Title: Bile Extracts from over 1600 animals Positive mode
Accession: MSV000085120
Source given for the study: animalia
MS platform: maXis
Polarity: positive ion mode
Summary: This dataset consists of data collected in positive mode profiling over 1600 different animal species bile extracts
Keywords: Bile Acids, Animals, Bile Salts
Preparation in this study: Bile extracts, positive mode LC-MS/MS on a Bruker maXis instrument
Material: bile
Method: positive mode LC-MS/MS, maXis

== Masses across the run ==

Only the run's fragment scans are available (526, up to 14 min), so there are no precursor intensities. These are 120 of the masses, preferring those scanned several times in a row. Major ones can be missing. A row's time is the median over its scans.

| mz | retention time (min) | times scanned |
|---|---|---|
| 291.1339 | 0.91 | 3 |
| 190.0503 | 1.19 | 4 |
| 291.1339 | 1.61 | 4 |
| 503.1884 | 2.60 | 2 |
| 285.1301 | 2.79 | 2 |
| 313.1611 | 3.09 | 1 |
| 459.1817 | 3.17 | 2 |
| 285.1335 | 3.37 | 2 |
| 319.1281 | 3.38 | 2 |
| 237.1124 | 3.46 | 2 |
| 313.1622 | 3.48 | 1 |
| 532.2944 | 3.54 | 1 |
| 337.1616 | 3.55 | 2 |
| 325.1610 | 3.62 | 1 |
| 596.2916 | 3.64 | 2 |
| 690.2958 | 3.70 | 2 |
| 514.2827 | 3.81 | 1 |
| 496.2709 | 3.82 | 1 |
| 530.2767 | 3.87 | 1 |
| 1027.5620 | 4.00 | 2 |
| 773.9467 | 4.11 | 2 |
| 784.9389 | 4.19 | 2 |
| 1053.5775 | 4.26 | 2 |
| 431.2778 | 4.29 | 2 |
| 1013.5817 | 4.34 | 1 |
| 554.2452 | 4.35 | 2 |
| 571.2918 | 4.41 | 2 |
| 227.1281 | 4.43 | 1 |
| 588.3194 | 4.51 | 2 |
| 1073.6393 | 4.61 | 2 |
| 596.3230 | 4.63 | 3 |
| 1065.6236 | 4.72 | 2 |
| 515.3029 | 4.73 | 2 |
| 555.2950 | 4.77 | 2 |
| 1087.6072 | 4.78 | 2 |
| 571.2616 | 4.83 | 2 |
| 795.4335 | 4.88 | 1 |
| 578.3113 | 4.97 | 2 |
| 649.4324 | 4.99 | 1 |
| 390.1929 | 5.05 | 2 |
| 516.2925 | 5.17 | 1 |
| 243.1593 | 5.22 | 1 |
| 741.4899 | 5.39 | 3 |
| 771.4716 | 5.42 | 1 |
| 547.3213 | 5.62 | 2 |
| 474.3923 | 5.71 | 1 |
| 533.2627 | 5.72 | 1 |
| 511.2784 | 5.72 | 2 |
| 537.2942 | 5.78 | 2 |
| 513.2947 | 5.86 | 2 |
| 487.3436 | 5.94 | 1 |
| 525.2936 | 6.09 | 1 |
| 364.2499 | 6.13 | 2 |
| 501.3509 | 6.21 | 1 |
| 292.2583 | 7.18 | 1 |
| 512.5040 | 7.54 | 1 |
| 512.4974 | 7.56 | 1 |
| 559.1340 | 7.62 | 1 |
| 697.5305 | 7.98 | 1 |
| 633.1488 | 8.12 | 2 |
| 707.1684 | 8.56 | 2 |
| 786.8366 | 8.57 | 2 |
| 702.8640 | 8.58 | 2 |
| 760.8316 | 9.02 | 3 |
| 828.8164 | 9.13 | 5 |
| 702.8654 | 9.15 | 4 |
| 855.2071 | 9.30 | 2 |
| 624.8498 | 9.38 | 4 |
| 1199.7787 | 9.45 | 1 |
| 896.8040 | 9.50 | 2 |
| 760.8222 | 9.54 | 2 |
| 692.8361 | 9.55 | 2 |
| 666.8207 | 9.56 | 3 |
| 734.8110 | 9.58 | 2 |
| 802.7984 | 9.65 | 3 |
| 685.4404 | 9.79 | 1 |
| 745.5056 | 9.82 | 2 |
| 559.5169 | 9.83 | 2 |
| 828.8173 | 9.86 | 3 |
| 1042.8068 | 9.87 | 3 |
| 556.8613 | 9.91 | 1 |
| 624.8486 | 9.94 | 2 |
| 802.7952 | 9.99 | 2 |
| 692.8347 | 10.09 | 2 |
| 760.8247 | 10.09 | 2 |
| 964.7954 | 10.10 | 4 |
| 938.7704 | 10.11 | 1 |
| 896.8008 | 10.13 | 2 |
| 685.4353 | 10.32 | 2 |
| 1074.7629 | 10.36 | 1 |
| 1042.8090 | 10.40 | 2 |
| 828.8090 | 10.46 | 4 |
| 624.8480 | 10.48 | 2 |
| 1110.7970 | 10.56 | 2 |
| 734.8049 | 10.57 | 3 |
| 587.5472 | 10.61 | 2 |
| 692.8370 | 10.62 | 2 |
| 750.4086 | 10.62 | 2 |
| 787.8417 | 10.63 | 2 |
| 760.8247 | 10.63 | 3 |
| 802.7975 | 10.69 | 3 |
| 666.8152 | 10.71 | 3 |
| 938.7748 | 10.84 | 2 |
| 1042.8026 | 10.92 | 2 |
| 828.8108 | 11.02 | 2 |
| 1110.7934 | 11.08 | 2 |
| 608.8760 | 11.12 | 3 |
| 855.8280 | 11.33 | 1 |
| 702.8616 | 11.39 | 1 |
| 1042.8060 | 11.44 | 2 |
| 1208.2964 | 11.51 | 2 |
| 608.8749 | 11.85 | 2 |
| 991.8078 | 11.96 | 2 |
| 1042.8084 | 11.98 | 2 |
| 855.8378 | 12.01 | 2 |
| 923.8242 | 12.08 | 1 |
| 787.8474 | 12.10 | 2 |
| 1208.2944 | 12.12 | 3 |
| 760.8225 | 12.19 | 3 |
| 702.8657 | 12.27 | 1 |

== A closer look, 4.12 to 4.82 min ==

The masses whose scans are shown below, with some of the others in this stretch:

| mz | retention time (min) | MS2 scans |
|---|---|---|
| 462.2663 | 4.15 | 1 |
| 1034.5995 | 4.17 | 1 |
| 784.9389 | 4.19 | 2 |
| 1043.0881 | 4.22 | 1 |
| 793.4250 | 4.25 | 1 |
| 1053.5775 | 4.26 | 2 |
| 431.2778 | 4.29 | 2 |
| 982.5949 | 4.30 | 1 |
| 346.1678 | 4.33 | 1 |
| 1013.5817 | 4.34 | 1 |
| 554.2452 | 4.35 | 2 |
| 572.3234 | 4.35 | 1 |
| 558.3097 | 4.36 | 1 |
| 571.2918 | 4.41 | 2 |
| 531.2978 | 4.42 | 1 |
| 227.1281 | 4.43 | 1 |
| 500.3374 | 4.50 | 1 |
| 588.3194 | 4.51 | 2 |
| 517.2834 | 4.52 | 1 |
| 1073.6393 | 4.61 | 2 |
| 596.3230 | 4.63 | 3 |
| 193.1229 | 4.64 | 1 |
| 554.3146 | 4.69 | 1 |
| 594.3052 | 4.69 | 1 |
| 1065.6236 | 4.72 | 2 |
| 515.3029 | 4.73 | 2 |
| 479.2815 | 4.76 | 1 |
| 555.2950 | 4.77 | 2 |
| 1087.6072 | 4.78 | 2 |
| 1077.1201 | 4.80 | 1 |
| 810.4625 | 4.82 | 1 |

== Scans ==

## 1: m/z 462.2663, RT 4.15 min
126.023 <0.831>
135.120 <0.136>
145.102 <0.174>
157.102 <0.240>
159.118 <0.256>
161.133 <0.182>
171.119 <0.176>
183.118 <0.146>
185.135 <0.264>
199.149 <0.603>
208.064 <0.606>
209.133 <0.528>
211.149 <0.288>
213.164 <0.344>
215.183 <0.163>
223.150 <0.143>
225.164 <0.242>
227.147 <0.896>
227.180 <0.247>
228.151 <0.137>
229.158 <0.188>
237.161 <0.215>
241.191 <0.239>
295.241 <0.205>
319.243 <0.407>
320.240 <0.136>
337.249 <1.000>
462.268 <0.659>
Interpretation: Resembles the [M+H-2H2O]+ spectrum of Taurodeoxycholic acid (CC(CCC(=O)NCCS(=O)(=O)O)C1CCC2C3CCC4CC(O)CCC4(C)C3CC(O)C12C, m/z 464.2829); the precursor differs by -H2. Ion formula C26H40NO4S+. Treat the relationship as a lead only.
Peak formulas, by exact mass:
- 126.023 = C2H8NO3S+
- 145.102 = C11H13+
- 157.102 = C12H13+
- 159.118 = C12H15+
- 161.133 = C12H17+
- 171.119 = C10H19S+
- 183.118 = C14H15+
- 185.135 = C11H21S+
- 199.149 = C15H19+
- 208.064 = C7H14NO4S+
- 209.133 = C16H17+
- 211.149 = C16H19+
- 213.164 = C16H21+
- 215.183 = C13H27S+
- 223.150 = C14H23S+
- 225.164 = C17H21+
- 227.147 = C13H23OS+
- 229.158 = C16H21O+
- 320.240 = C20H34NS+ (C6H6O4 lost)
- 337.249 = C24H33O+ (C2H7NO3S lost)
- 462.268 = precursor

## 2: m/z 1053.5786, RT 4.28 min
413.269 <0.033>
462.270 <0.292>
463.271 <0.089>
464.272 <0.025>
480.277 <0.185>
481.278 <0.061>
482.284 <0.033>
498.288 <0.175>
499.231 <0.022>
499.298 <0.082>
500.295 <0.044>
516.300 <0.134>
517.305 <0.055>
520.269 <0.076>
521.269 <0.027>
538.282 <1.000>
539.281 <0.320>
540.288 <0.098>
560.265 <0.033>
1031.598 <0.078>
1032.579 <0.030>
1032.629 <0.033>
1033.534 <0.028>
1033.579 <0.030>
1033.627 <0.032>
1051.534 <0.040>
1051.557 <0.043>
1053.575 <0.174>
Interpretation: The ion is C52H90N2NaO14S2+. Much of the strong signal is not assigned to this ion.

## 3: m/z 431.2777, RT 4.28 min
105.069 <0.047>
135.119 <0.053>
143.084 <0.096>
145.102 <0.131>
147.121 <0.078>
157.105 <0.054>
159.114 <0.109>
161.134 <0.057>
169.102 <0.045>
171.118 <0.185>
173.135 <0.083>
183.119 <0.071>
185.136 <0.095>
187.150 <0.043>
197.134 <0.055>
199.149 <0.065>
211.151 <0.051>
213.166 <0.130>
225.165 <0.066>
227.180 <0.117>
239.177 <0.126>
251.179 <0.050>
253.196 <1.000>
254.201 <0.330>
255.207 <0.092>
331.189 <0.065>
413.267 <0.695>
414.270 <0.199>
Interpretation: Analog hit: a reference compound | CC(CCCC(=O)O)C1CCC2C3C(O)CC4CC(O)CCC4(C)C3CC(O)C12C | [M+H-2H2O]+ | delta +43.9898 | +CO2. That gives C26H39O5+. The scaffold is a hypothesis.
Peak formulas, by exact mass:
- 105.069 = C8H9+
- 143.084 = C11H11+
- 145.102 = C11H13+
- 171.118 = C13H15+
- 197.134 = C15H17+
- 199.149 = C15H19+
- 225.165 = C17H21+
- 227.180 = C17H23+
- 239.177 = C18H23+ (C8H16O5 lost)
- 253.196 = C19H25+ (C7H14O5 lost)
- 331.189 = C20H27O4+ (C6H12O lost)
- 413.267 = C26H37O4+ (H2O lost)

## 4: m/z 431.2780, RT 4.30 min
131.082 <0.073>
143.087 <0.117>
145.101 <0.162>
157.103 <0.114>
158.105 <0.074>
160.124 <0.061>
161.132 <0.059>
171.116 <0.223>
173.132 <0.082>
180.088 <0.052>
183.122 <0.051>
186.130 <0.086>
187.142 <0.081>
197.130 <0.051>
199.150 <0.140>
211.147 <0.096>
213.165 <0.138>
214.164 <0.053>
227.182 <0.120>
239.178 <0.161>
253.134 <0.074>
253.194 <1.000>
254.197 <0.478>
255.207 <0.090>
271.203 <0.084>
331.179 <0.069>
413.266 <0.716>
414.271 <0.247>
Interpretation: Best ion formula, uncertain: C26H39O5+. Another ion of the same compound would help confirm this.
Peak formulas, by exact mass:
- 145.101 = C11H13+
- 161.132 = C12H17+
- 171.116 = C13H15+
- 173.132 = C13H17+
- 211.147 = C16H19+
- 213.165 = C16H21+
- 239.178 = C18H23+ (C8H16O5 lost)
- 253.194 = C19H25+ (C7H14O5 lost)
- 271.203 = C19H27O+ (C7H12O4 lost)
- 413.266 = C26H37O4+ (H2O lost)

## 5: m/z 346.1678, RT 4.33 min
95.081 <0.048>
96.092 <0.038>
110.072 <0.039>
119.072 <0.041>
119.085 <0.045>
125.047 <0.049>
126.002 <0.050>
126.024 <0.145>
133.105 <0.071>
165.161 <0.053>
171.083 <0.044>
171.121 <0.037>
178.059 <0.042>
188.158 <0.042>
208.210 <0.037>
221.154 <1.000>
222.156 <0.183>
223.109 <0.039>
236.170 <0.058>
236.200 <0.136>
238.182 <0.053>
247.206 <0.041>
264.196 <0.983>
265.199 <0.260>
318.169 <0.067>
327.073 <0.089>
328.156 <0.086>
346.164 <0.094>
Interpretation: Best ion formula, uncertain: C16H28NO5S+.
Peak formulas, by exact mass:
- 119.085 = C9H11+
- 126.002 = C5H4NOS+
- 133.105 = C7H17S+
- 171.083 = C9H15OS+ (C7H13NO4 lost)
- 221.154 = C14H21O2+ (C2H7NO3S lost)
- 236.200 = C15H26NO+ (CH2O4S lost)
- 264.196 = C16H26NO2+ (H2O3S lost)
- 328.156 = C16H26NO4S+ (H2O lost)
- 346.164 = precursor

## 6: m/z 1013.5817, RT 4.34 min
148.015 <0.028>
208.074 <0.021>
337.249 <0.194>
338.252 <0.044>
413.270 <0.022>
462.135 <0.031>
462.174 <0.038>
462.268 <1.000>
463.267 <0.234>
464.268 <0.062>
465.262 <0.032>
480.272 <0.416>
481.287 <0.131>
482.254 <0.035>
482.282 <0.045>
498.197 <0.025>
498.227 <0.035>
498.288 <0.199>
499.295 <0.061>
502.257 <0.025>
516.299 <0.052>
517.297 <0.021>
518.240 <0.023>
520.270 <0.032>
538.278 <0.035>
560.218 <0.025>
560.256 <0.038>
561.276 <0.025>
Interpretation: The ion is C52H89N2O13S2+. Another ion of the same compound would help confirm this.

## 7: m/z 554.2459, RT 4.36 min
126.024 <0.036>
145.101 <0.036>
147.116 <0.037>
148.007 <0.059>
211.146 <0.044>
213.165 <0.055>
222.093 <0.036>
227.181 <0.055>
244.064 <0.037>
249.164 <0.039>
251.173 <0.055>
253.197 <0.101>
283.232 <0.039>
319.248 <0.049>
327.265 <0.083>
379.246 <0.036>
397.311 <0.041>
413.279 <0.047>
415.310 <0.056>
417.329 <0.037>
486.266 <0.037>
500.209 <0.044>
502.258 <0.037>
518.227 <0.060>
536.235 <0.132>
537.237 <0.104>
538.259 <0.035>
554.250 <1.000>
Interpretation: Best ion formula, uncertain: C29H36N3O8+. A better scan would help confirm this.

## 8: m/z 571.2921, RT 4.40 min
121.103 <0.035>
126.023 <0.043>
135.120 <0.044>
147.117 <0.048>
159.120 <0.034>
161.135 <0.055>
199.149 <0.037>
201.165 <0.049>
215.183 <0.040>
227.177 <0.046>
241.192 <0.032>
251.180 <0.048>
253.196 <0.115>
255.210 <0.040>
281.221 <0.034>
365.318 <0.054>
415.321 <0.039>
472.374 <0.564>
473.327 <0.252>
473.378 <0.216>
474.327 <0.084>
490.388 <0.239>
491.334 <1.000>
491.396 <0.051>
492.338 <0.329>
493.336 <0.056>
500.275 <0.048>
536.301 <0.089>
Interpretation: Best ion formula, uncertain: C27H48NaO9S+. Likely class: Steroids and steroid derivatives.
Ranked candidates for C27H48O9S [M+Na]+:
- 5beta-scymnol sulfate, CC(CCC(O)C(CO)COS(=O)(=O)O)C1CCC2C3C(O)CC4CC(O)CCC4(C)C3CC(O)C12C (0.16)
- not listed (0.84)
Peak formulas, by exact mass:
- 147.117 = C11H15+
- 161.135 = C9H21S+
- 201.165 = C15H21+
- 473.327 = C27H46NaO5+ (H2O4S lost)
- 491.334 = C27H48NaO6+ (SO3 lost)

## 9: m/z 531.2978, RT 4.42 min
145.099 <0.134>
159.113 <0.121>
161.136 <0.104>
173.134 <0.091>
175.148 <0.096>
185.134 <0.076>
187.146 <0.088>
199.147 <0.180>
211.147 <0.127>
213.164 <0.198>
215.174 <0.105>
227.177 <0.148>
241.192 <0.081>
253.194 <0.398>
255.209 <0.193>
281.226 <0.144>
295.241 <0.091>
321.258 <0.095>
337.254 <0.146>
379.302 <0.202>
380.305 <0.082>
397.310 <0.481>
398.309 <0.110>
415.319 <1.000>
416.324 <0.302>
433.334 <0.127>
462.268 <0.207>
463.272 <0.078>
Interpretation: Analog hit: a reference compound | CC(CCCC(C)(O)COS(=O)(=O)O)C1CCC2C3C(O)CC4CC(O)CCC4(C)C3CC(O)C12C | [M+H-H2O]+ | delta +15.9949 | +O. That gives C27H47O8S+. Suggests an extra oxygen (hydroxylated or oxidized form). The link is tentative.
Peak formulas, by exact mass:
- 161.136 = C9H21S+
- 173.134 = C10H21S+
- 175.148 = C13H19+
- 185.134 = C11H21S+
- 187.146 = C14H19+
- 199.147 = C15H19+
- 213.164 = C16H21+
- 227.177 = C17H23+
- 253.194 = C19H25+
- 255.209 = C19H27+
- 281.226 = C21H29+
- 397.310 = C24H45O2S+ (C3H2O6 lost)
- 415.319 = C24H47O3S+ (C3O5 lost)
- 433.334 = C27H45O4+ (H2O4S lost)

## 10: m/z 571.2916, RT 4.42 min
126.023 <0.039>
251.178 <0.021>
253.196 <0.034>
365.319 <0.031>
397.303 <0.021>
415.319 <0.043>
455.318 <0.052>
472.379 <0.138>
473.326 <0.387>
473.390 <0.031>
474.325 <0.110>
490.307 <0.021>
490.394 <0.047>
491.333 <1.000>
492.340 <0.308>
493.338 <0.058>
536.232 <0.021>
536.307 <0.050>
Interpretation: Ion C27H48NaO9S+, likely [M+Na]+ of C27H48O9S; structure open. Likely class: Steroids and steroid derivatives.
Peak formulas, by exact mass:
- 415.319 = C25H44NaO3+ (C2H4O6S lost)
- 473.326 = C27H46NaO5+ (H2O4S lost)
- 491.333 = C27H48NaO6+ (SO3 lost)

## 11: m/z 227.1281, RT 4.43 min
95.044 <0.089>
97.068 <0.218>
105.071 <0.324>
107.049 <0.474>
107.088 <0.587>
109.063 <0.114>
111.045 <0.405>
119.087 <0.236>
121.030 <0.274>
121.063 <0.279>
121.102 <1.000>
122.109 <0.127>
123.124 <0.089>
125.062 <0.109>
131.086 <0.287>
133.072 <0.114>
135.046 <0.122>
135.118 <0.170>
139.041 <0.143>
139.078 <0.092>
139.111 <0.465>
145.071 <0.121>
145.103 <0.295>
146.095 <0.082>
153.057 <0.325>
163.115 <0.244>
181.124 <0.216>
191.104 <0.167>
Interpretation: The ion is C12H19O4+.
Peak formulas, by exact mass:
- 105.071 = C8H9+ (C4H10O4 lost)
- 107.049 = C7H7O+ (C5H12O3 lost)
- 109.063 = C7H9O+ (C5H10O3 lost)
- 111.045 = C6H7O2+ (C6H12O2 lost)
- 119.087 = C9H11+ (C3H8O4 lost)
- 121.063 = C8H9O+ (C4H10O3 lost)
- 121.102 = C9H13+ (C3H6O4 lost)
- 131.086 = C10H11+
- 135.118 = C10H15+ (C2H4O4 lost)
- 139.111 = C9H15O+ (C3H4O3 lost)

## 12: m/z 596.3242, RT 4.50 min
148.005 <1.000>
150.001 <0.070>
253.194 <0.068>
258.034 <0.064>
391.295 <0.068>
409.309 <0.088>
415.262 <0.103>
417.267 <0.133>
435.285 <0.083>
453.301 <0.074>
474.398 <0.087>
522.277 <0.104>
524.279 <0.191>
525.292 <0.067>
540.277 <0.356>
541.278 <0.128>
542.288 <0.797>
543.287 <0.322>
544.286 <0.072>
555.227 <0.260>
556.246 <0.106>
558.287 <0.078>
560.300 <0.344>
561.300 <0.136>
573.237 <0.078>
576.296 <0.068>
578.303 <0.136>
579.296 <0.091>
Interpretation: Ion C29H51NNaO8S+, likely [M+Na]+ of C29H51NO8S; structure open. Likely class: Steroids and steroid derivatives.
Ranked candidates for C29H51NO8S [M+Na]+:
- CC(CCC(O)C(C)C(=O)NCCS(=O)(=O)O)C1CCC2C3C(O)CC4CC(O)CCC4(C)C3CC(O)C12C (0.10)
- not listed (0.90)
Peak formulas, by exact mass:
- 525.292 = C28H45O7S+
- 544.286 = C25H47NNaO8S+ (C4H4 lost)
- 579.296 = C29H48NaO8S+ (NH3 lost)

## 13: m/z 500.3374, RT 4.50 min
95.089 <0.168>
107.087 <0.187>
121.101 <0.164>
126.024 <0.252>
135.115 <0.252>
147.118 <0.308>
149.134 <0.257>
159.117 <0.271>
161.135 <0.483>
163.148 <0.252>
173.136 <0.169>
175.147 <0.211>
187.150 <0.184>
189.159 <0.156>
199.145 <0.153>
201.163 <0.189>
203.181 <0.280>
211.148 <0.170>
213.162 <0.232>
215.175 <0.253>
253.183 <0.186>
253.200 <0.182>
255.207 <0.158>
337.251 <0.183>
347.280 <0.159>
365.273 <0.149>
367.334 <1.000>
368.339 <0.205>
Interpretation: Fragments with one fitting formula: 159.117 C12H15+.

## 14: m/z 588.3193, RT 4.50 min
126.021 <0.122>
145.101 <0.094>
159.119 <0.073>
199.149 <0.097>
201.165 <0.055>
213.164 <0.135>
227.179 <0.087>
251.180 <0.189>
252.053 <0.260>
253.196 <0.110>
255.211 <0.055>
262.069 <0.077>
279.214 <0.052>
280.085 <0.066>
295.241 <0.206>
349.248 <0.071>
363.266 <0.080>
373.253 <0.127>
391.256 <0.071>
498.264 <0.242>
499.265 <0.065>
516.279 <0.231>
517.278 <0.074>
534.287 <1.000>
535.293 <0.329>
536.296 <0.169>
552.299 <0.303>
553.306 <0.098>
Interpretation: Best ion formula, uncertain: C29H50NO9S+. Likely class: Steroids and steroid derivatives.
Peak formulas, by exact mass:
- 126.021 = C2H8NO3S+
- 145.101 = C11H13+
- 159.119 = C9H19S+
- 199.149 = C15H19+
- 201.165 = C15H21+
- 213.164 = C16H21+
- 227.179 = C17H23+
- 251.180 = C19H23+
- 252.053 = C8H14NO6S+
- 280.085 = C10H18NO6S+
- 295.241 = C22H31+
- 363.266 = C26H35O+
- 498.264 = C29H40NO4S+
- 516.279 = C29H42NO5S+
- 517.278 = C26H45O8S+ (C3H5NO lost)
- 534.287 = C29H44NO6S+ (3 H2O lost)
- 552.299 = C29H46NO7S+ (2 H2O lost)

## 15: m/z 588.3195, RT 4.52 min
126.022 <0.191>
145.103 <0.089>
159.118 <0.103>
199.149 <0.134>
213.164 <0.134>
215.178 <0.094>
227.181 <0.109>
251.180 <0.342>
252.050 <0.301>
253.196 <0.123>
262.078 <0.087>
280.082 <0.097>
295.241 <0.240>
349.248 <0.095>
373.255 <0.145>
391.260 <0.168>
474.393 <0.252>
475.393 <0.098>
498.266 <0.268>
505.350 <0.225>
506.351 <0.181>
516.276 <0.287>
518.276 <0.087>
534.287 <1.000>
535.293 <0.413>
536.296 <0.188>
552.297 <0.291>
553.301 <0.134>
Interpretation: Best ion formula, uncertain: C29H50NO9S+. Likely class: Steroids and steroid derivatives.
Peak formulas, by exact mass:
- 126.022 = C2H8NO3S+
- 145.103 = C8H17S+
- 199.149 = C15H19+
- 213.164 = C16H21+
- 215.178 = C16H23+
- 227.181 = C14H27S+
- 251.180 = C19H23+
- 252.050 = C11H10NO6+
- 295.241 = C22H31+
- 391.260 = C27H35O2+
- 506.351 = C29H48NO6+ (H2O3S lost)
- 516.276 = C29H42NO5S+
- 518.276 = C25H44NO8S+ (C4H6O lost)
- 534.287 = C29H44NO6S+ (3 H2O lost)
- 552.297 = C29H46NO7S+ (2 H2O lost)

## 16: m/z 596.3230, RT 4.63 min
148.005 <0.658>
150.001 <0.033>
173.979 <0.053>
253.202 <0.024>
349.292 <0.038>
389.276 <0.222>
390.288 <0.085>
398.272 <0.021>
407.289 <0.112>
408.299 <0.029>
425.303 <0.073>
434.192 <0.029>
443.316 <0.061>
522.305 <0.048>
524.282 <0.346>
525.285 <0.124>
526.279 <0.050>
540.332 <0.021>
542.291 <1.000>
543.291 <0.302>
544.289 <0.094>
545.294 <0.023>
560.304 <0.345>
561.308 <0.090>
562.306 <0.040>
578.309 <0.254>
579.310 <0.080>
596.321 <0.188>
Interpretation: Level 3: C29H51NO8S | [M+Na]+ | CC(CCC(O)C(C)C(=O)NCCS(=O)(=O)O)C1CCC2C3C(O)CC4CC(O)CCC4(C)C3CC(O)C12C or isomer.
Peak formulas, by exact mass:
- 543.291 = C26H48NaO8S+ (C3H3N lost)
- 578.309 = C29H49NNaO7S+ (H2O lost)
- 596.321 = precursor

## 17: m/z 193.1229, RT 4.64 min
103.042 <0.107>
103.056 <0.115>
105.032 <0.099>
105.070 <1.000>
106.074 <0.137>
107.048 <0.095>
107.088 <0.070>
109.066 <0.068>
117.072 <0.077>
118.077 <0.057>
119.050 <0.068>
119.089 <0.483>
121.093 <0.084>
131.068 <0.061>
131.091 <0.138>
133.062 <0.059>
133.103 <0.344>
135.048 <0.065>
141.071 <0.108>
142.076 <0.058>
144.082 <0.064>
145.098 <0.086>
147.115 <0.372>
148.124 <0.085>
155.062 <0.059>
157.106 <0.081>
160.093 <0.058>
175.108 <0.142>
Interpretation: Neutral losses: C2H4O2 to 133.103. Fragments with one fitting formula: 105.070 C8H9+.

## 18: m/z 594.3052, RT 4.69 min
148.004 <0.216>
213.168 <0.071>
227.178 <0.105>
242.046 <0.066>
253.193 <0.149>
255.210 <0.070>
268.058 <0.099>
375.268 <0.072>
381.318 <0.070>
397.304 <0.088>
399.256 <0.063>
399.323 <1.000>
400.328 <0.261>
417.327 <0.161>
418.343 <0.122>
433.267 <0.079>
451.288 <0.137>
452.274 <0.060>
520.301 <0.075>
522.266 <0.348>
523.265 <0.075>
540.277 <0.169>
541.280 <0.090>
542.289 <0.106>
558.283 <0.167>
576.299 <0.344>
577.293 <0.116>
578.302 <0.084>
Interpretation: Ion C29H49NNaO8S+, likely [M+Na]+ of C29H49NO8S; structure open. A better scan would help confirm this.
Peak formulas, by exact mass:
- 213.168 = C13H25S+
- 397.304 = C25H42NaO2+ (C4H7NO6S lost)
- 523.265 = C26H44NaO7S+ (C3H5NO lost)
- 576.299 = C29H47NNaO7S+ (H2O lost)

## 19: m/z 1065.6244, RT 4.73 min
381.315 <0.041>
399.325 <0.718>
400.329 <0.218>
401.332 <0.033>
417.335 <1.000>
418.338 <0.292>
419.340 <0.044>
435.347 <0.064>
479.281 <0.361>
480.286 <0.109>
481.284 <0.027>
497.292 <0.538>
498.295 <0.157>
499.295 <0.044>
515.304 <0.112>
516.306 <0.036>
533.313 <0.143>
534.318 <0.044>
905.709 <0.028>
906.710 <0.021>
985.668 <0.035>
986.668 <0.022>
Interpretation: The ion is C54H97O16S2+. Likely class: Steroids and steroid derivatives.
Ranked candidates for C27H48O8S [2M+H]+:
- 5b-Cyprinol sulfate, CC(CCCC(CO)COS(=O)(=O)O)C1CCC2C3C(O)CC4CC(O)CCC4(C)C3CC(O)C12C (0.24)
- CC(CCCC(CO)COS(=O)(=O)O)C1CCC2C3C(O)CC4CC(O)CCC4(C)C3C(O)CC12C (0.07)
- CC(CCCC(C)(O)COS(=O)(=O)O)C1CCC2C3C(O)CC4CC(O)CCC4(C)C3CC(O)C12C (0.03)
- not listed (0.66)

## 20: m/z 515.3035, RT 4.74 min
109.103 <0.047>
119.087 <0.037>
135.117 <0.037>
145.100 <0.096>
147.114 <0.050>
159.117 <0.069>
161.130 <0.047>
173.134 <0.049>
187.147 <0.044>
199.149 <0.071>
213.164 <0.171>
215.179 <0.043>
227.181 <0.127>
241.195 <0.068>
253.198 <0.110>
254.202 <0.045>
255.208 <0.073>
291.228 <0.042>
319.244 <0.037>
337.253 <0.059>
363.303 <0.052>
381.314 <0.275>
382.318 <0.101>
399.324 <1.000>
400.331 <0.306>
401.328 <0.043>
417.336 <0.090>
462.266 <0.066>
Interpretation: The ion is C27H47O7S+. Much of the strong signal is not assigned to this ion.

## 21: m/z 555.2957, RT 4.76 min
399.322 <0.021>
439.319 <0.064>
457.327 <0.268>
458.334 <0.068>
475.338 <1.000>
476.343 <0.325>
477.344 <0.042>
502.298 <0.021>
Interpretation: The ion is C27H48NaO8S+.
Peak formulas, by exact mass:
- 439.319 = C24H48NaO3S+ (C3O5 lost)
- 457.327 = C27H46NaO4+ (H2O4S lost)
- 475.338 = C27H48NaO5+ (SO3 lost)

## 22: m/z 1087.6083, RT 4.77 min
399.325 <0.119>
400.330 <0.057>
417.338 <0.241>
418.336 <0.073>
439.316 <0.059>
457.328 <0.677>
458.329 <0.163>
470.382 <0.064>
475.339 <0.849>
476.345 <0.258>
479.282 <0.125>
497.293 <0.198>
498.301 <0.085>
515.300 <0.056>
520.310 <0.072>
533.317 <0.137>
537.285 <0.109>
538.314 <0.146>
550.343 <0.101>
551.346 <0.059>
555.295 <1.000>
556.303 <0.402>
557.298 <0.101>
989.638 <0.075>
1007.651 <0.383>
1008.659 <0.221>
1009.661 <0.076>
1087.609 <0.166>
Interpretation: The ion is C54H96NaO16S2+.

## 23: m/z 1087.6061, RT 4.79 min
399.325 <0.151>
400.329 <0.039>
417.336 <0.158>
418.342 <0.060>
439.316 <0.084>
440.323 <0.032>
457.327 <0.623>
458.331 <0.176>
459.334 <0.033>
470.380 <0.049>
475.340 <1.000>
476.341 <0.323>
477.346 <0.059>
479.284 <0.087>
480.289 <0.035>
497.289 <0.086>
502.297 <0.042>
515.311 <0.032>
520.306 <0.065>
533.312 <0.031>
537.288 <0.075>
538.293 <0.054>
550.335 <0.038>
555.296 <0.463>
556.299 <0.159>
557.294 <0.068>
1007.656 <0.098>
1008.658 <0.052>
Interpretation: The ion is C54H96NaO16S2+. Likely class: Steroids and steroid derivatives.
Peak formulas, by exact mass:
- 1007.656 = C54H96NaO15+ (OS2 lost)

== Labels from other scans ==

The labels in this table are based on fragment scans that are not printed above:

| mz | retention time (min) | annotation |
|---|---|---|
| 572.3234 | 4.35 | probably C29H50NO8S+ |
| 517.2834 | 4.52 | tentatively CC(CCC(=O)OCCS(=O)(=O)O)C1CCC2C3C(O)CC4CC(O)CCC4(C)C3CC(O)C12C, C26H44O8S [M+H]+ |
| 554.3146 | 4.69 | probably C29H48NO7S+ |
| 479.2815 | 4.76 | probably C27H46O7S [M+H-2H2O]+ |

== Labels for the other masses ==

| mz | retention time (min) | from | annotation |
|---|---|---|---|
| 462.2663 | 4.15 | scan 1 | C26H40NO4S+ |
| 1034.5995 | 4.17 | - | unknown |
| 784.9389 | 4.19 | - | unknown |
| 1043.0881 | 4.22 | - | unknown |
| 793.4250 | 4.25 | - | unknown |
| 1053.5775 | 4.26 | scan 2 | probably C52H90N2NaO14S2+ (the spectrum may be mixed) |
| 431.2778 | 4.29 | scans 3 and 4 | C26H39O5+ |
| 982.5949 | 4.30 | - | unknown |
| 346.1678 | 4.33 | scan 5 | tentatively C16H28NO5S+ |
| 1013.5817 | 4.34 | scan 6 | probably C52H89N2O13S2+ |
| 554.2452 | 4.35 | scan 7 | tentatively C29H36N3O8+ |
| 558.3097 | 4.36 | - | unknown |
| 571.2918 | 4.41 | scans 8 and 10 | probably C27H48O9S [M+Na]+ |
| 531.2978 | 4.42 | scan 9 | C27H47O8S+ |
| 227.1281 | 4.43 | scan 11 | C12H19O4+ |
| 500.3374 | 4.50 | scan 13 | unknown |
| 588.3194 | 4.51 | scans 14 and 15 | tentatively C29H50NO9S+ |
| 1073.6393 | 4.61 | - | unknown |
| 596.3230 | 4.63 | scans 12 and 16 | tentatively CC(CCC(O)C(C)C(=O)NCCS(=O)(=O)O)C1CCC2C3C(O)CC4CC(O)CCC4(C)C3CC(O)C12C or an isomer, C29H51NO8S [M+Na]+ |
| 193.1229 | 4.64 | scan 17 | unknown |
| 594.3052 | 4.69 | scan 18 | probably C29H49NO8S [M+Na]+ |
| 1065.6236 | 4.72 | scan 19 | C54H97O16S2+ |
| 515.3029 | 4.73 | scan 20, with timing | probably [M+H]+ of the molecule that gives 479.2815 (C27H46O7S) |
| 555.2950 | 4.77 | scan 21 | C27H48NaO8S+ |
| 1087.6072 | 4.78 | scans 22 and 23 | probably C54H96NaO16S2+ |
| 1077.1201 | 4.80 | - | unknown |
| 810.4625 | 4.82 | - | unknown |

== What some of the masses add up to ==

- At 4.76 min, 2 masses probably come from one molecule, C27H46O7S: 479.2815 [M+H-2H2O]+ and 515.3029 [M+H]+.